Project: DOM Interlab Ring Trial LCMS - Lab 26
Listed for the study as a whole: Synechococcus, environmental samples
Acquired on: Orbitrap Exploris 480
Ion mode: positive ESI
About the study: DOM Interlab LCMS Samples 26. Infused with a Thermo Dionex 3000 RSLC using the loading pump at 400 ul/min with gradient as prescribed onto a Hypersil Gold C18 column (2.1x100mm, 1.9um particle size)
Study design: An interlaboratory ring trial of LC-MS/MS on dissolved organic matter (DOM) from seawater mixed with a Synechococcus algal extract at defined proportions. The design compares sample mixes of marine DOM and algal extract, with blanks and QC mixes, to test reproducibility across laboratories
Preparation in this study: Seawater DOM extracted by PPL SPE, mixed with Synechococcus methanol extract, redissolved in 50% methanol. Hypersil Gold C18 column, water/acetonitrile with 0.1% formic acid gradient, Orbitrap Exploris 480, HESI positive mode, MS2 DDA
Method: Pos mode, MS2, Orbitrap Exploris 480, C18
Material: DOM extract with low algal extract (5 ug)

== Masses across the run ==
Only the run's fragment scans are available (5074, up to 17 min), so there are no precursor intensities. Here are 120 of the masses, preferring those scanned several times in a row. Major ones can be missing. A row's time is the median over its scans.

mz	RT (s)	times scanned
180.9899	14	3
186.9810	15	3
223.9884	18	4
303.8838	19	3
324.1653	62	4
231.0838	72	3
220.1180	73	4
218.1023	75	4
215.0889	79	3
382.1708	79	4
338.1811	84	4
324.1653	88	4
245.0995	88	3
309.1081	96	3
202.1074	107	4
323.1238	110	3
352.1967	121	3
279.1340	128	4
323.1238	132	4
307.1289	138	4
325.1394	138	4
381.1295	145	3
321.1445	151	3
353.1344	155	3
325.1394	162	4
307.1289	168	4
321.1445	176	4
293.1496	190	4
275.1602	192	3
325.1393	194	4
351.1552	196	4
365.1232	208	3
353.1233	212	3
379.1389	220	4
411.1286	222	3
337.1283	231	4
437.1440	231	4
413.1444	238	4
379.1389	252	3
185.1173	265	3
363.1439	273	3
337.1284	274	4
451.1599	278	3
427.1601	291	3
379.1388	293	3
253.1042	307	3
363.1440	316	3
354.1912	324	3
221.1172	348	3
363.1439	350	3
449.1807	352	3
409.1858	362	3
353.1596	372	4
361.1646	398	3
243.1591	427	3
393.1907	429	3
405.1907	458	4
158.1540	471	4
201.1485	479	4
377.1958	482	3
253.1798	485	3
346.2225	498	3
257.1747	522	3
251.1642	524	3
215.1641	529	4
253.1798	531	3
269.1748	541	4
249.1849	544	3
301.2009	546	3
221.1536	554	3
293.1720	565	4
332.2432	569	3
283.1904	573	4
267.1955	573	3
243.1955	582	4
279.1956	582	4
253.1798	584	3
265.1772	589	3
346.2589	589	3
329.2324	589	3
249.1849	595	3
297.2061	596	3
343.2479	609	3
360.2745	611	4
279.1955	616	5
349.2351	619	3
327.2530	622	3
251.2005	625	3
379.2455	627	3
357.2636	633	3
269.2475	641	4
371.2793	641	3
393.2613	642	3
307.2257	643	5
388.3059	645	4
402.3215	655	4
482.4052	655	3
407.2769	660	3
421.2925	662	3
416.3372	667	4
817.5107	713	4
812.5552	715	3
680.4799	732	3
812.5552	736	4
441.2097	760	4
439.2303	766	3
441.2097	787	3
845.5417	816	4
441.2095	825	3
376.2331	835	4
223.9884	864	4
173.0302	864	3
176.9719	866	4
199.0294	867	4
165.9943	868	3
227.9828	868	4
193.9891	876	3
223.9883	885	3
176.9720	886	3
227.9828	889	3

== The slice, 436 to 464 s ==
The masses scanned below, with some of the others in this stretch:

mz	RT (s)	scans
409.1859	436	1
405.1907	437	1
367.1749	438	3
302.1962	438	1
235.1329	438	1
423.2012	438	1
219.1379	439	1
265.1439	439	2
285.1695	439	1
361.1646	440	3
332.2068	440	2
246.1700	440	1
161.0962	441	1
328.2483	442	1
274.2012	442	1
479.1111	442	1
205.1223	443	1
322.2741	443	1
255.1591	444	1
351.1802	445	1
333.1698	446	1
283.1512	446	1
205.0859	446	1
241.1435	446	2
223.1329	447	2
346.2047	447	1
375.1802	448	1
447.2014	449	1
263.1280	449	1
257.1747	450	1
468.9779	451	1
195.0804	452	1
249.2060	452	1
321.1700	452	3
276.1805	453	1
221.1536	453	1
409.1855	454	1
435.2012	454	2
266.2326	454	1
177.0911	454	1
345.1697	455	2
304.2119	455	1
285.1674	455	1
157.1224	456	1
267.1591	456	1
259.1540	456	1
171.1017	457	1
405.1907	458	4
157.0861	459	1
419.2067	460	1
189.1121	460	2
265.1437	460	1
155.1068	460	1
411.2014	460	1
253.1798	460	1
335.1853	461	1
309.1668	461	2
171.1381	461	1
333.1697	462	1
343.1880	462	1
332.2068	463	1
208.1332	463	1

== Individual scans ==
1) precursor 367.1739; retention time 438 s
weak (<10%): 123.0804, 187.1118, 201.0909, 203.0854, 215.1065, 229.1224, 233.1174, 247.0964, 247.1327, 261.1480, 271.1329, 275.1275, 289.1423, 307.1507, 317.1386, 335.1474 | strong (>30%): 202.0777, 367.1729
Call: Mass differences fit CH4O to 335.1474. No confident formula. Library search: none.

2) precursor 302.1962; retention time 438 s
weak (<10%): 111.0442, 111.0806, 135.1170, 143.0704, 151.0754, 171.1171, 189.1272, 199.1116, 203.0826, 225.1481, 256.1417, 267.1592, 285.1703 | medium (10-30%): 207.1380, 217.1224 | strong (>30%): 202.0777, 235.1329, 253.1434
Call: Ion C15H28NO5+, likely [M+NH4]+ of C15H24O5; structure open. (p = 0.98).
Annotated peaks: m/z 285.1703 C15H25O5+; m/z 267.1592 C15H23O4+; m/z 253.1434 C14H21O4+; m/z 235.1329 C14H19O3+; m/z 225.1481 C13H21O3+; m/z 217.1224 C14H17O2+; m/z 207.1380 C13H19O2+; m/z 199.1116 C14H15O+; m/z 189.1272 C13H17O+; m/z 135.1170 C10H15+; m/z 111.0806 C7H11O+

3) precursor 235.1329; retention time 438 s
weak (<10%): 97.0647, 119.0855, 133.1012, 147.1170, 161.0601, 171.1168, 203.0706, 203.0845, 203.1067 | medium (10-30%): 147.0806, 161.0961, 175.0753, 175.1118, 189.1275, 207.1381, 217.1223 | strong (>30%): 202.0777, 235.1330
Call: Ion C14H19O3+, likely [M+H]+ of C14H18O3; structure open. (p = 0.71).
Annotated peaks: m/z 235.1330 precursor; m/z 217.1223 C14H17O2+; m/z 207.1381 C13H19O2+; m/z 203.1067 C13H15O2+; m/z 189.1275 C13H17O+; m/z 175.1118 C12H15O+; m/z 175.0753 C11H11O2+; m/z 171.1168 C13H15+; m/z 161.0961 C11H13O+; m/z 161.0601 C10H9O2+; m/z 147.1170 C11H15+; m/z 147.0806 C10H11O+; m/z 133.1012 C10H13+; m/z 119.0855 C9H11+; m/z 97.0647 C6H9O+

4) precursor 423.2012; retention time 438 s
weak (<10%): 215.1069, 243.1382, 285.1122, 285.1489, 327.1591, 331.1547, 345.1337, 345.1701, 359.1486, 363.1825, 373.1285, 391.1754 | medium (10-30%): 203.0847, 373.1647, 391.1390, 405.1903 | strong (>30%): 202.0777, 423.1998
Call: Best ion formula, uncertain: C22H31O8+. (p = 0.81).
Annotated peaks: m/z 423.1998 precursor; m/z 405.1903 C22H29O7+; m/z 391.1754 C21H27O7+; m/z 373.1647 C21H25O6+; m/z 359.1486 C20H23O6+; m/z 345.1701 C20H25O5+; m/z 345.1337 C19H21O6+; m/z 331.1547 C19H23O5+; m/z 327.1591 C20H23O4+; m/z 285.1489 C18H21O3+; m/z 243.1382 C16H19O2+; m/z 215.1069 C14H15O2+

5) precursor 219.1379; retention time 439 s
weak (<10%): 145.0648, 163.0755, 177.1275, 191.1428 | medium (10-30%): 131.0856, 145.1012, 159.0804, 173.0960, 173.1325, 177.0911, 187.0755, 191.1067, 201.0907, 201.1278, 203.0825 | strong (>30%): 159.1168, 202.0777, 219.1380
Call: The ion is C14H19O2+. (p = 1.00).
Annotated peaks: m/z 219.1380 precursor; m/z 201.1278 C14H17O+; m/z 191.1428 C13H19O+; m/z 191.1067 C12H15O2+; m/z 177.1275 C12H17O+; m/z 177.0911 C11H13O2+; m/z 173.1325 C13H17+; m/z 173.0960 C12H13O+; m/z 163.0755 C10H11O2+; m/z 159.1168 C12H15+; m/z 159.0804 C11H11O+; m/z 145.1012 C11H13+; m/z 145.0648 C10H9O+; m/z 131.0856 C10H11+

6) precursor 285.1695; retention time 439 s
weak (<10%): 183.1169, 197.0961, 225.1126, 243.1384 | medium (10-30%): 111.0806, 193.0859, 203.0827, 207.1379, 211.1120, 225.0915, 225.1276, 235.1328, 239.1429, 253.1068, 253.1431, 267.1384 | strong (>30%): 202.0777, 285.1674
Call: Comes out with scan 2, and the two masses fit one molecule, C15H24O5, as [M+NH4]+ there and [M+H]+ here. The ion is then C15H25O5+.

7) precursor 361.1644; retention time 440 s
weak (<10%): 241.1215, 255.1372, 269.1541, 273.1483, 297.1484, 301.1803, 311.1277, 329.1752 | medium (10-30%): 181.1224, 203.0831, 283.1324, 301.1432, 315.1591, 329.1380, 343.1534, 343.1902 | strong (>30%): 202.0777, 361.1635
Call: Ion C20H25O6+, likely [M+H]+ of C20H24O6; structure open. (p = 0.85).
Annotated peaks: m/z 361.1635 precursor; m/z 343.1534 C20H23O5+; m/z 329.1380 C19H21O5+; m/z 315.1591 C19H23O4+; m/z 311.1277 C19H19O4+; m/z 301.1432 C18H21O4+; m/z 297.1484 C19H21O3+; m/z 283.1324 C18H19O3+; m/z 273.1483 C17H21O3+; m/z 269.1541 C18H21O2+; m/z 255.1372 C17H19O2+; m/z 241.1215 C16H17O2+; m/z 181.1224 C11H17O2+

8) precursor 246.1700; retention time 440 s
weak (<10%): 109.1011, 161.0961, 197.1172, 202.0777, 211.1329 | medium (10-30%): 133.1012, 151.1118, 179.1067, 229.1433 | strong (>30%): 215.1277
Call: The ion is C12H24NO4+. (p = 1.00).
Annotated peaks: m/z 229.1433 C12H21O4+; m/z 215.1277 C11H19O4+; m/z 211.1329 C12H19O3+; m/z 197.1172 C11H17O3+; m/z 179.1067 C11H15O2+; m/z 161.0961 C11H13O+; m/z 151.1118 C10H15O+; m/z 133.1012 C10H13+

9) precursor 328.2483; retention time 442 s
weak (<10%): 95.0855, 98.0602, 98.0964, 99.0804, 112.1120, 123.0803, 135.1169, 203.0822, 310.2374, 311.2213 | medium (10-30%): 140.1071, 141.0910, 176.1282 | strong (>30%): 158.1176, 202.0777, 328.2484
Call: [M+H]+ of C18H33NO4; probably CC(C)CC1NC(=O)CCCCCCCC(C)OC(=O)CC1O or a near isomer. (p = 0.70).
Annotated peaks: m/z 328.2484 precursor; m/z 311.2213 C18H31O4+; m/z 310.2374 C18H32NO3+; m/z 176.1282 C8H18NO3+; m/z 158.1176 C8H16NO2+; m/z 141.0910 C8H13O2+; m/z 140.1071 C8H14NO+; m/z 98.0964 C6H12N+; m/z 95.0855 C7H11+

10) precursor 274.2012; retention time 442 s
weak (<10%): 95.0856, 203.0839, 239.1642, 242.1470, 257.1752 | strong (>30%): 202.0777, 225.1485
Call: Ion C14H28NO4+, likely [M+NH4]+ of C14H24O4; structure open. (p = 0.93).
Annotated peaks: m/z 225.1485 C13H21O3+

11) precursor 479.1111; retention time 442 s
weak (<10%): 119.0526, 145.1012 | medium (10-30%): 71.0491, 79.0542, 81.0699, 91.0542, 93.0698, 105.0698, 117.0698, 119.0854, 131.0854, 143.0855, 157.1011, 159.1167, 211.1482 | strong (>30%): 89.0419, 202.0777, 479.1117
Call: Low-mass fragments fit 159.1167 C12H15+, 157.1011 C12H13+, 145.1012 C11H13+, 143.0855 C11H11+, 131.0854 C10H11+, 119.0854 C9H11+, 117.0698 C9H9+, 105.0698 C8H9+, 93.0698 C7H9+, 91.0542 C7H7+, 81.0699 C6H9+, 79.0542 C6H7+, 71.0491 C4H7O+. Commonly read as 91.0542 (benzyl or tropylium), though other structures fit. Formula candidates: C21H23N2O9S+, score 0.19. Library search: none.

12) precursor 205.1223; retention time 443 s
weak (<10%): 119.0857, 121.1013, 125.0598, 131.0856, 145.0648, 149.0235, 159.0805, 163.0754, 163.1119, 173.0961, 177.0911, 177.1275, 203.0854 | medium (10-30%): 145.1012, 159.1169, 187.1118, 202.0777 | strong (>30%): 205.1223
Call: The ion is C13H17O2+. (p = 1.00).
Annotated peaks: m/z 205.1223 precursor; m/z 187.1118 C13H15O+; m/z 177.1275 C12H17O+; m/z 177.0911 C11H13O2+; m/z 173.0961 C12H13O+; m/z 163.1119 C11H15O+; m/z 163.0754 C10H11O2+; m/z 159.1169 C12H15+; m/z 159.0805 C11H11O+; m/z 145.1012 C11H13+; m/z 145.0648 C10H9O+; m/z 131.0856 C10H11+; m/z 125.0598 C7H9O2+; m/z 121.1013 C9H13+; m/z 119.0857 C9H11+

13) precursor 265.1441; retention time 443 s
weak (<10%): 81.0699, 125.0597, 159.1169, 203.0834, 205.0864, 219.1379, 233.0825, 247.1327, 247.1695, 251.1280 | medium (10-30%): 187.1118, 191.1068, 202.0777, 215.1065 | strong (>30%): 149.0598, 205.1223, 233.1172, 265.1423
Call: The ion is C15H21O4+. (p = 1.00).
Annotated peaks: m/z 265.1423 precursor; m/z 251.1280 C14H19O4+; m/z 247.1327 C15H19O3+; m/z 233.1172 C14H17O3+; m/z 219.1379 C14H19O2+; m/z 215.1065 C14H15O2+; m/z 205.1223 C13H17O2+; m/z 205.0864 C12H13O3+; m/z 191.1068 C12H15O2+; m/z 187.1118 C13H15O+; m/z 159.1169 C12H15+; m/z 149.0598 C9H9O2+; m/z 125.0597 C7H9O2+; m/z 81.0699 C6H9+

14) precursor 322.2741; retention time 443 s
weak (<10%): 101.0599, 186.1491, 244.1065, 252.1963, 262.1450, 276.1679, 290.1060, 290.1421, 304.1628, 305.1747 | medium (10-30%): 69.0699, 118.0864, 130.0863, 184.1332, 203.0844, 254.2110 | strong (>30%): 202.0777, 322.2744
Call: Best ion formula, uncertain: C20H36NO2+.

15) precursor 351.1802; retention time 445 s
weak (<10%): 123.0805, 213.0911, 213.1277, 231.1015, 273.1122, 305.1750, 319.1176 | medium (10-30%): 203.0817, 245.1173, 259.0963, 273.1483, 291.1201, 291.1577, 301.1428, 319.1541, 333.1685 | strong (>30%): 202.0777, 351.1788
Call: The ion is C19H27O6+. Another ion of the same compound would help confirm this. (p = 0.95).
Annotated peaks: m/z 351.1788 precursor; m/z 319.1541 C18H23O5+; m/z 305.1750 C18H25O4+; m/z 301.1428 C18H21O4+; m/z 273.1483 C17H21O3+; m/z 273.1122 C16H17O4+; m/z 245.1173 C15H17O3+; m/z 231.1015 C14H15O3+; m/z 213.1277 C15H17O+

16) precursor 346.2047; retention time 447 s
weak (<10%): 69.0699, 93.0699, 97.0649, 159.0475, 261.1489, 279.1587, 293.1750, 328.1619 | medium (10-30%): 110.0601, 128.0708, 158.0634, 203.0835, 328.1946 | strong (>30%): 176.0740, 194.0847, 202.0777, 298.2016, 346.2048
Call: Best ion formula, uncertain: C17H32NO4S+. (p = 0.87).
Annotated peaks: m/z 346.2048 precursor; m/z 328.1946 C17H30NO3S+; m/z 298.2016 C16H28NO4+; m/z 194.0847 C7H16NO3S+; m/z 176.0740 C7H14NO2S+; m/z 159.0475 C7H11O2S+; m/z 158.0634 C7H12NOS+; m/z 128.0708 C6H10NO2+; m/z 110.0601 C6H8NO+; m/z 97.0649 C6H9O+; m/z 93.0699 C7H9+; m/z 69.0699 C5H9+

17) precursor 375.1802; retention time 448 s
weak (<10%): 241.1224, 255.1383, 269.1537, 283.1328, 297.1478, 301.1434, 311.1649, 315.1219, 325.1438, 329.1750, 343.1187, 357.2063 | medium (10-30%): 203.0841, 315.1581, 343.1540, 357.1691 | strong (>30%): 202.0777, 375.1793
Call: Ion C21H27O6+, likely [M+H]+ of C21H26O6; structure open. (p = 0.84).
Annotated peaks: m/z 375.1793 precursor; m/z 357.1691 C21H25O5+; m/z 343.1540 C20H23O5+; m/z 329.1750 C20H25O4+; m/z 325.1438 C20H21O4+; m/z 315.1581 C19H23O4+; m/z 315.1219 C18H19O5+; m/z 311.1649 C20H23O3+; m/z 301.1434 C18H21O4+; m/z 297.1478 C19H21O3+; m/z 283.1328 C18H19O3+; m/z 269.1537 C18H21O2+; m/z 255.1383 C17H19O2+; m/z 241.1224 C16H17O2+

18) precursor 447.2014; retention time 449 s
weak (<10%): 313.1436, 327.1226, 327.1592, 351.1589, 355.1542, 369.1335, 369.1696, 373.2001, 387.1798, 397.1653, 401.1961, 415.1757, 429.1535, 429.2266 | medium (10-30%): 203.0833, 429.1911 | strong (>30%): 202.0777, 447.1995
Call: Ion C24H31O8+, likely [M+H]+ of C24H30O8; structure open. (p = 0.75).
Annotated peaks: m/z 447.1995 precursor; m/z 429.1911 C24H29O7+; m/z 415.1757 C23H27O7+; m/z 401.1961 C23H29O6+; m/z 397.1653 C23H25O6+; m/z 387.1798 C22H27O6+; m/z 373.2001 C22H29O5+; m/z 369.1696 C22H25O5+; m/z 369.1335 C21H21O6+; m/z 355.1542 C21H23O5+; m/z 351.1589 C22H23O4+; m/z 327.1592 C20H23O4+; m/z 327.1226 C19H19O5+; m/z 313.1436 C19H21O4+

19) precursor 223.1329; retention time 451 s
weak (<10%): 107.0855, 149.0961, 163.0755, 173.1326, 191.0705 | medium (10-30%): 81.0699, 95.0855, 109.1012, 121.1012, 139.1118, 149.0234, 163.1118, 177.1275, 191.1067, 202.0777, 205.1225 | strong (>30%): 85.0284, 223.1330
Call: The ion is C13H19O3+. (p = 1.00).
Annotated peaks: m/z 223.1330 precursor; m/z 205.1225 C13H17O2+; m/z 191.1067 C12H15O2+; m/z 177.1275 C12H17O+; m/z 163.1118 C11H15O+; m/z 163.0755 C10H11O2+; m/z 149.0961 C10H13O+; m/z 139.1118 C9H15O+; m/z 121.1012 C9H13+; m/z 109.1012 C8H13+; m/z 107.0855 C8H11+; m/z 95.0855 C7H11+; m/z 85.0284 C4H5O2+; m/z 81.0699 C6H9+

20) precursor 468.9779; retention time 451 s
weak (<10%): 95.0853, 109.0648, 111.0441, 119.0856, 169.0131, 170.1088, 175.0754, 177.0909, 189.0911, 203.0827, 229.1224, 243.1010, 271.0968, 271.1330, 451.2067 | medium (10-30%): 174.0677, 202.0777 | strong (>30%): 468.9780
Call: Low-mass fragments fit 119.0856 C9H11+, 111.0441 C6H7O2+, 109.0648 C7H9O+, 95.0853 C7H11+. No confident formula. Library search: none.

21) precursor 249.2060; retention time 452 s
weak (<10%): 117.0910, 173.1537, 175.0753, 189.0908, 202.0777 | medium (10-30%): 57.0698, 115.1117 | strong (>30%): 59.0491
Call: Ion C13H29O4+, likely [M+H]+ of C13H28O4; structure open. (p = 0.97). Likely class: Organooxygen compounds.
Annotated peaks: m/z 173.1537 C10H21O2+; m/z 117.0910 C6H13O2+; m/z 115.1117 C7H15O+; m/z 59.0491 C3H7O+; m/z 57.0698 C4H9+
Structure candidates for C13H28O4 [M+H]+, most likely first: Tri(propylene glycol) butyl ether, CCCCOCC(C)OCC(C)OCC(C)O, p=0.11; 2-[2-(2-butoxypropoxy)propoxy]propan-1-ol, CCCCOC(C)COC(C)COC(C)CO, p=0.04; 3-[3-(3-butoxypropoxy)propoxy]propan-1-ol, CCCCOCCCOCCCOCCCO, p=0.03; something else, p=0.82

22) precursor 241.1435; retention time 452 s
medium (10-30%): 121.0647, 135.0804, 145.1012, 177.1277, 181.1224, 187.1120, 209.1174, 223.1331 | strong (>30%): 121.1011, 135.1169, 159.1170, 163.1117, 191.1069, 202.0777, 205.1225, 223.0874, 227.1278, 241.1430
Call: Ion C13H21O4+, likely [M+H]+ of C13H20O4; structure open. (p = 0.92).
Annotated peaks: m/z 241.1430 precursor; m/z 227.1278 C12H19O4+; m/z 223.1331 C13H19O3+; m/z 209.1174 C12H17O3+; m/z 205.1225 C13H17O2+; m/z 191.1069 C12H15O2+; m/z 187.1120 C13H15O+; m/z 181.1224 C11H17O2+; m/z 177.1277 C12H17O+; m/z 163.1117 C11H15O+; m/z 159.1170 C12H15+; m/z 145.1012 C11H13+; m/z 135.1169 C10H15+; m/z 135.0804 C9H11O+; m/z 121.1011 C9H13+; m/z 121.0647 C8H9O+

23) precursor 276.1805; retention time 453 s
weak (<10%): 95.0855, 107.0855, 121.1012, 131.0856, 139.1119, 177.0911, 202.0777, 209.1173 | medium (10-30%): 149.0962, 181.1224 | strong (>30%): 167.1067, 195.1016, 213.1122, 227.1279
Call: The ion is C13H26NO5+. (p = 1.00).
Annotated peaks: m/z 227.1279 C12H19O4+; m/z 213.1122 C11H17O4+; m/z 209.1173 C12H17O3+; m/z 195.1016 C11H15O3+; m/z 181.1224 C11H17O2+; m/z 177.0911 C11H13O2+; m/z 167.1067 C10H15O2+; m/z 149.0962 C10H13O+; m/z 139.1119 C9H15O+; m/z 131.0856 C10H11+; m/z 121.1012 C9H13+

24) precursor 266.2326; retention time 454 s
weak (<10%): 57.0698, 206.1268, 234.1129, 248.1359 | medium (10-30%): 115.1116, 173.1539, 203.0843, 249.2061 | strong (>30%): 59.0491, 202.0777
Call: Appears at about the same time as scan 21, and together they fit one molecule, C13H28O4, as [M+H]+ there and [M+NH4]+ here. That would make the ion C13H32NO4+.

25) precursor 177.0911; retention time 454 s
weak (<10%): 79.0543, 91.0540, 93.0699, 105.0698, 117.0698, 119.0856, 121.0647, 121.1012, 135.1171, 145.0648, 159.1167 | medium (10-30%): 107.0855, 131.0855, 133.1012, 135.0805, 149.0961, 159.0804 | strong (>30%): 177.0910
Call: The ion is C11H13O2+. (p = 1.00).
Annotated peaks: m/z 177.0910 precursor; m/z 159.0804 C11H11O+; m/z 149.0961 C10H13O+; m/z 145.0648 C10H9O+; m/z 135.0805 C9H11O+; m/z 133.1012 C10H13+; m/z 131.0855 C10H11+; m/z 121.1012 C9H13+; m/z 121.0647 C8H9O+; m/z 119.0856 C9H11+; m/z 117.0698 C9H9+; m/z 107.0855 C8H11+; m/z 105.0698 C8H9+; m/z 93.0699 C7H9+; m/z 91.0540 C7H7+; m/z 79.0543 C6H7+

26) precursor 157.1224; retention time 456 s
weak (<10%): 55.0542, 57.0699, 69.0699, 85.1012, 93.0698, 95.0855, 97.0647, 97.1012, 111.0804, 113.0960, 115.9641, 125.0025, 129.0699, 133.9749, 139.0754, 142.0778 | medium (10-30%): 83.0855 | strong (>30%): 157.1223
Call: The ion is C9H17O2+. (p = 1.00).
Annotated peaks: m/z 157.1223 precursor; m/z 113.0960 C7H13O+; m/z 111.0804 C7H11O+; m/z 97.1012 C7H13+; m/z 97.0647 C6H9O+; m/z 95.0855 C7H11+; m/z 93.0698 C7H9+; m/z 85.1012 C6H13+; m/z 83.0855 C6H11+; m/z 69.0699 C5H9+; m/z 57.0699 C4H9+; m/z 55.0542 C4H7+

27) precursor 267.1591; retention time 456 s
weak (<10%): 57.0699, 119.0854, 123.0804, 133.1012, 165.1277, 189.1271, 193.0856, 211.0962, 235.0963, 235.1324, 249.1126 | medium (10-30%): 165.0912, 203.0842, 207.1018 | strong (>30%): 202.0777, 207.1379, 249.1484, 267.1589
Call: The ion is C15H23O4+. (p = 0.99).
Annotated peaks: m/z 267.1589 precursor; m/z 249.1484 C15H21O3+; m/z 235.1324 C14H19O3+; m/z 211.0962 C11H15O4+; m/z 207.1379 C13H19O2+; m/z 207.1018 C12H15O3+; m/z 193.0856 C11H13O3+; m/z 189.1271 C13H17O+; m/z 165.1277 C11H17O+; m/z 165.0912 C10H13O2+; m/z 133.1012 C10H13+; m/z 119.0854 C9H11+; m/z 57.0699 C4H9+

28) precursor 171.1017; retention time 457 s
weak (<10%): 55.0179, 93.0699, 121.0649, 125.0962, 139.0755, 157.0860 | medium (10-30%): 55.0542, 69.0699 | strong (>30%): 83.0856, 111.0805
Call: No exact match. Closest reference: Suberic acid, O=C(O)CCCCCCC(=O)O ([M+H-H2O]+ 157.0859), shifted by +14.0157 (+CH2). Ion formula C9H15O3+. The formula is firmer than the structure.
Annotated peaks: m/z 157.0860 C8H13O3+; m/z 139.0755 C8H11O2+; m/z 125.0962 C8H13O+; m/z 121.0649 C8H9O+; m/z 111.0805 C7H11O+; m/z 93.0699 C7H9+; m/z 83.0856 C6H11+; m/z 69.0699 C5H9+; m/z 55.0542 C4H7+; m/z 55.0179 C3H3O+

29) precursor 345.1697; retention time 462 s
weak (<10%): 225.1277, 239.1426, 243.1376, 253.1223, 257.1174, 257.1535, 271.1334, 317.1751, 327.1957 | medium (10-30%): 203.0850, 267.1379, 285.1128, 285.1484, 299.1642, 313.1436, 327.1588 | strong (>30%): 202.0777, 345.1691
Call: The ion is C20H25O5+. (p = 1.00).
Annotated peaks: m/z 345.1691 precursor; m/z 327.1588 C20H23O4+; m/z 317.1751 C19H25O4+; m/z 313.1436 C19H21O4+; m/z 299.1642 C19H23O3+; m/z 285.1484 C18H21O3+; m/z 285.1128 C17H17O4+; m/z 271.1334 C17H19O3+; m/z 267.1379 C18H19O2+; m/z 257.1535 C17H21O2+; m/z 257.1174 C16H17O3+; m/z 253.1223 C17H17O2+; m/z 243.1376 C16H19O2+; m/z 239.1426 C17H19O+; m/z 225.1277 C16H17O+

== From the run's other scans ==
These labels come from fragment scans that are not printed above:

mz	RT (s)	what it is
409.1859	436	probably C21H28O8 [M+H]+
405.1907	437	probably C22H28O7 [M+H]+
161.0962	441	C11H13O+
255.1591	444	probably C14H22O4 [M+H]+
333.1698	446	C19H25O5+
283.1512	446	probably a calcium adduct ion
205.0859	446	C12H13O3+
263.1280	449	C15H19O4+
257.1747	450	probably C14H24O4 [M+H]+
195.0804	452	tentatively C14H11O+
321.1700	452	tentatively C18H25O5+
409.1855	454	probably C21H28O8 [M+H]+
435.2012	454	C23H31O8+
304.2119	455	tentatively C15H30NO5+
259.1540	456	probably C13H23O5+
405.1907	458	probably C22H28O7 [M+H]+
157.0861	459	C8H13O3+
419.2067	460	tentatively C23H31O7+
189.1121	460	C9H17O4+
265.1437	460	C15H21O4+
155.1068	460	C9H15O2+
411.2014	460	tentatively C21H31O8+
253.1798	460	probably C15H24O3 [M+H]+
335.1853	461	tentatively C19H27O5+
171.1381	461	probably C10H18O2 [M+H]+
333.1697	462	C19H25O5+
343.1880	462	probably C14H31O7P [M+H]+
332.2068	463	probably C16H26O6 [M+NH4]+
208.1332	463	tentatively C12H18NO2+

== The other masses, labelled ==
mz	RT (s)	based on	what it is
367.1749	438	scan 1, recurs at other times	unknown (perhaps background, or a peak's tail)
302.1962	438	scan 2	probably C15H24O5 [M+NH4]+
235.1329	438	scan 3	probably C14H18O3 [M+H]+
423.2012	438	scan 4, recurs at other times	tentatively C22H31O8+ (perhaps background, or a peak's tail)
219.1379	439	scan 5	C14H19O2+
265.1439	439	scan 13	C15H21O4+
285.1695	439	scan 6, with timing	probably [M+H]+ of the molecule that gives 302.1962 (C15H24O5)
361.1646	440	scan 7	probably C20H24O6 [M+H]+
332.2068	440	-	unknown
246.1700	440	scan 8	C12H24NO4+
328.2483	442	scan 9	likely CC(C)CC1NC(=O)CCCCCCCC(C)OC(=O)CC1O or an isomer, C18H33NO4 [M+H]+
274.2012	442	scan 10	probably C14H24O4 [M+NH4]+
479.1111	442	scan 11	unknown
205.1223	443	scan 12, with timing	probably [M+H-2H2O]+ of the molecule that gives 241.1435 (C13H20O4)
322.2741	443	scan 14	tentatively C20H36NO2+
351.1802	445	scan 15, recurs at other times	probably C19H27O6+ (perhaps background, or a peak's tail)
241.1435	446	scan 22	probably C13H20O4 [M+H]+
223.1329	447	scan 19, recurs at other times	C13H19O3+ (perhaps background, or a peak's tail)
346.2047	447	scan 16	tentatively C17H32NO4S+
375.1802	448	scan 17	probably C21H26O6 [M+H]+
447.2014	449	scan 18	probably C24H30O8 [M+H]+
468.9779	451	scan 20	unknown
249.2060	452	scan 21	probably C13H28O4 [M+H]+
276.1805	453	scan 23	C13H26NO5+
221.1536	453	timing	probably [M+H-2H2O]+ of the molecule that gives 257.1747 (C14H24O4)
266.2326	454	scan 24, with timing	probably [M+NH4]+ of the molecule that gives 249.2060 (C13H28O4)
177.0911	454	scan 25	C11H13O2+
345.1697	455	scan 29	C20H25O5+
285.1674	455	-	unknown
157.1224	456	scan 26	C9H17O2+
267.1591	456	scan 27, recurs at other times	C15H23O4+ (perhaps background, or a peak's tail)
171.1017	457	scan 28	C9H15O3+
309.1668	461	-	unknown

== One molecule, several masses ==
- At 438 s, 2 masses probably come from one molecule, C15H24O5: 302.1962 [M+NH4]+ and 285.1695 [M+H]+.
- At 446 s, 2 masses probably come from one molecule, C13H20O4: 241.1435 [M+H]+ and 205.1223 [M+H-2H2O]+.
- At 450 s, 2 masses probably come from one molecule, C14H24O4: 257.1747 [M+H]+ and 221.1536 [M+H-2H2O]+.
- At 452 s, 2 masses probably come from one molecule, C13H28O4: 249.2060 [M+H]+ and 266.2326 [M+NH4]+.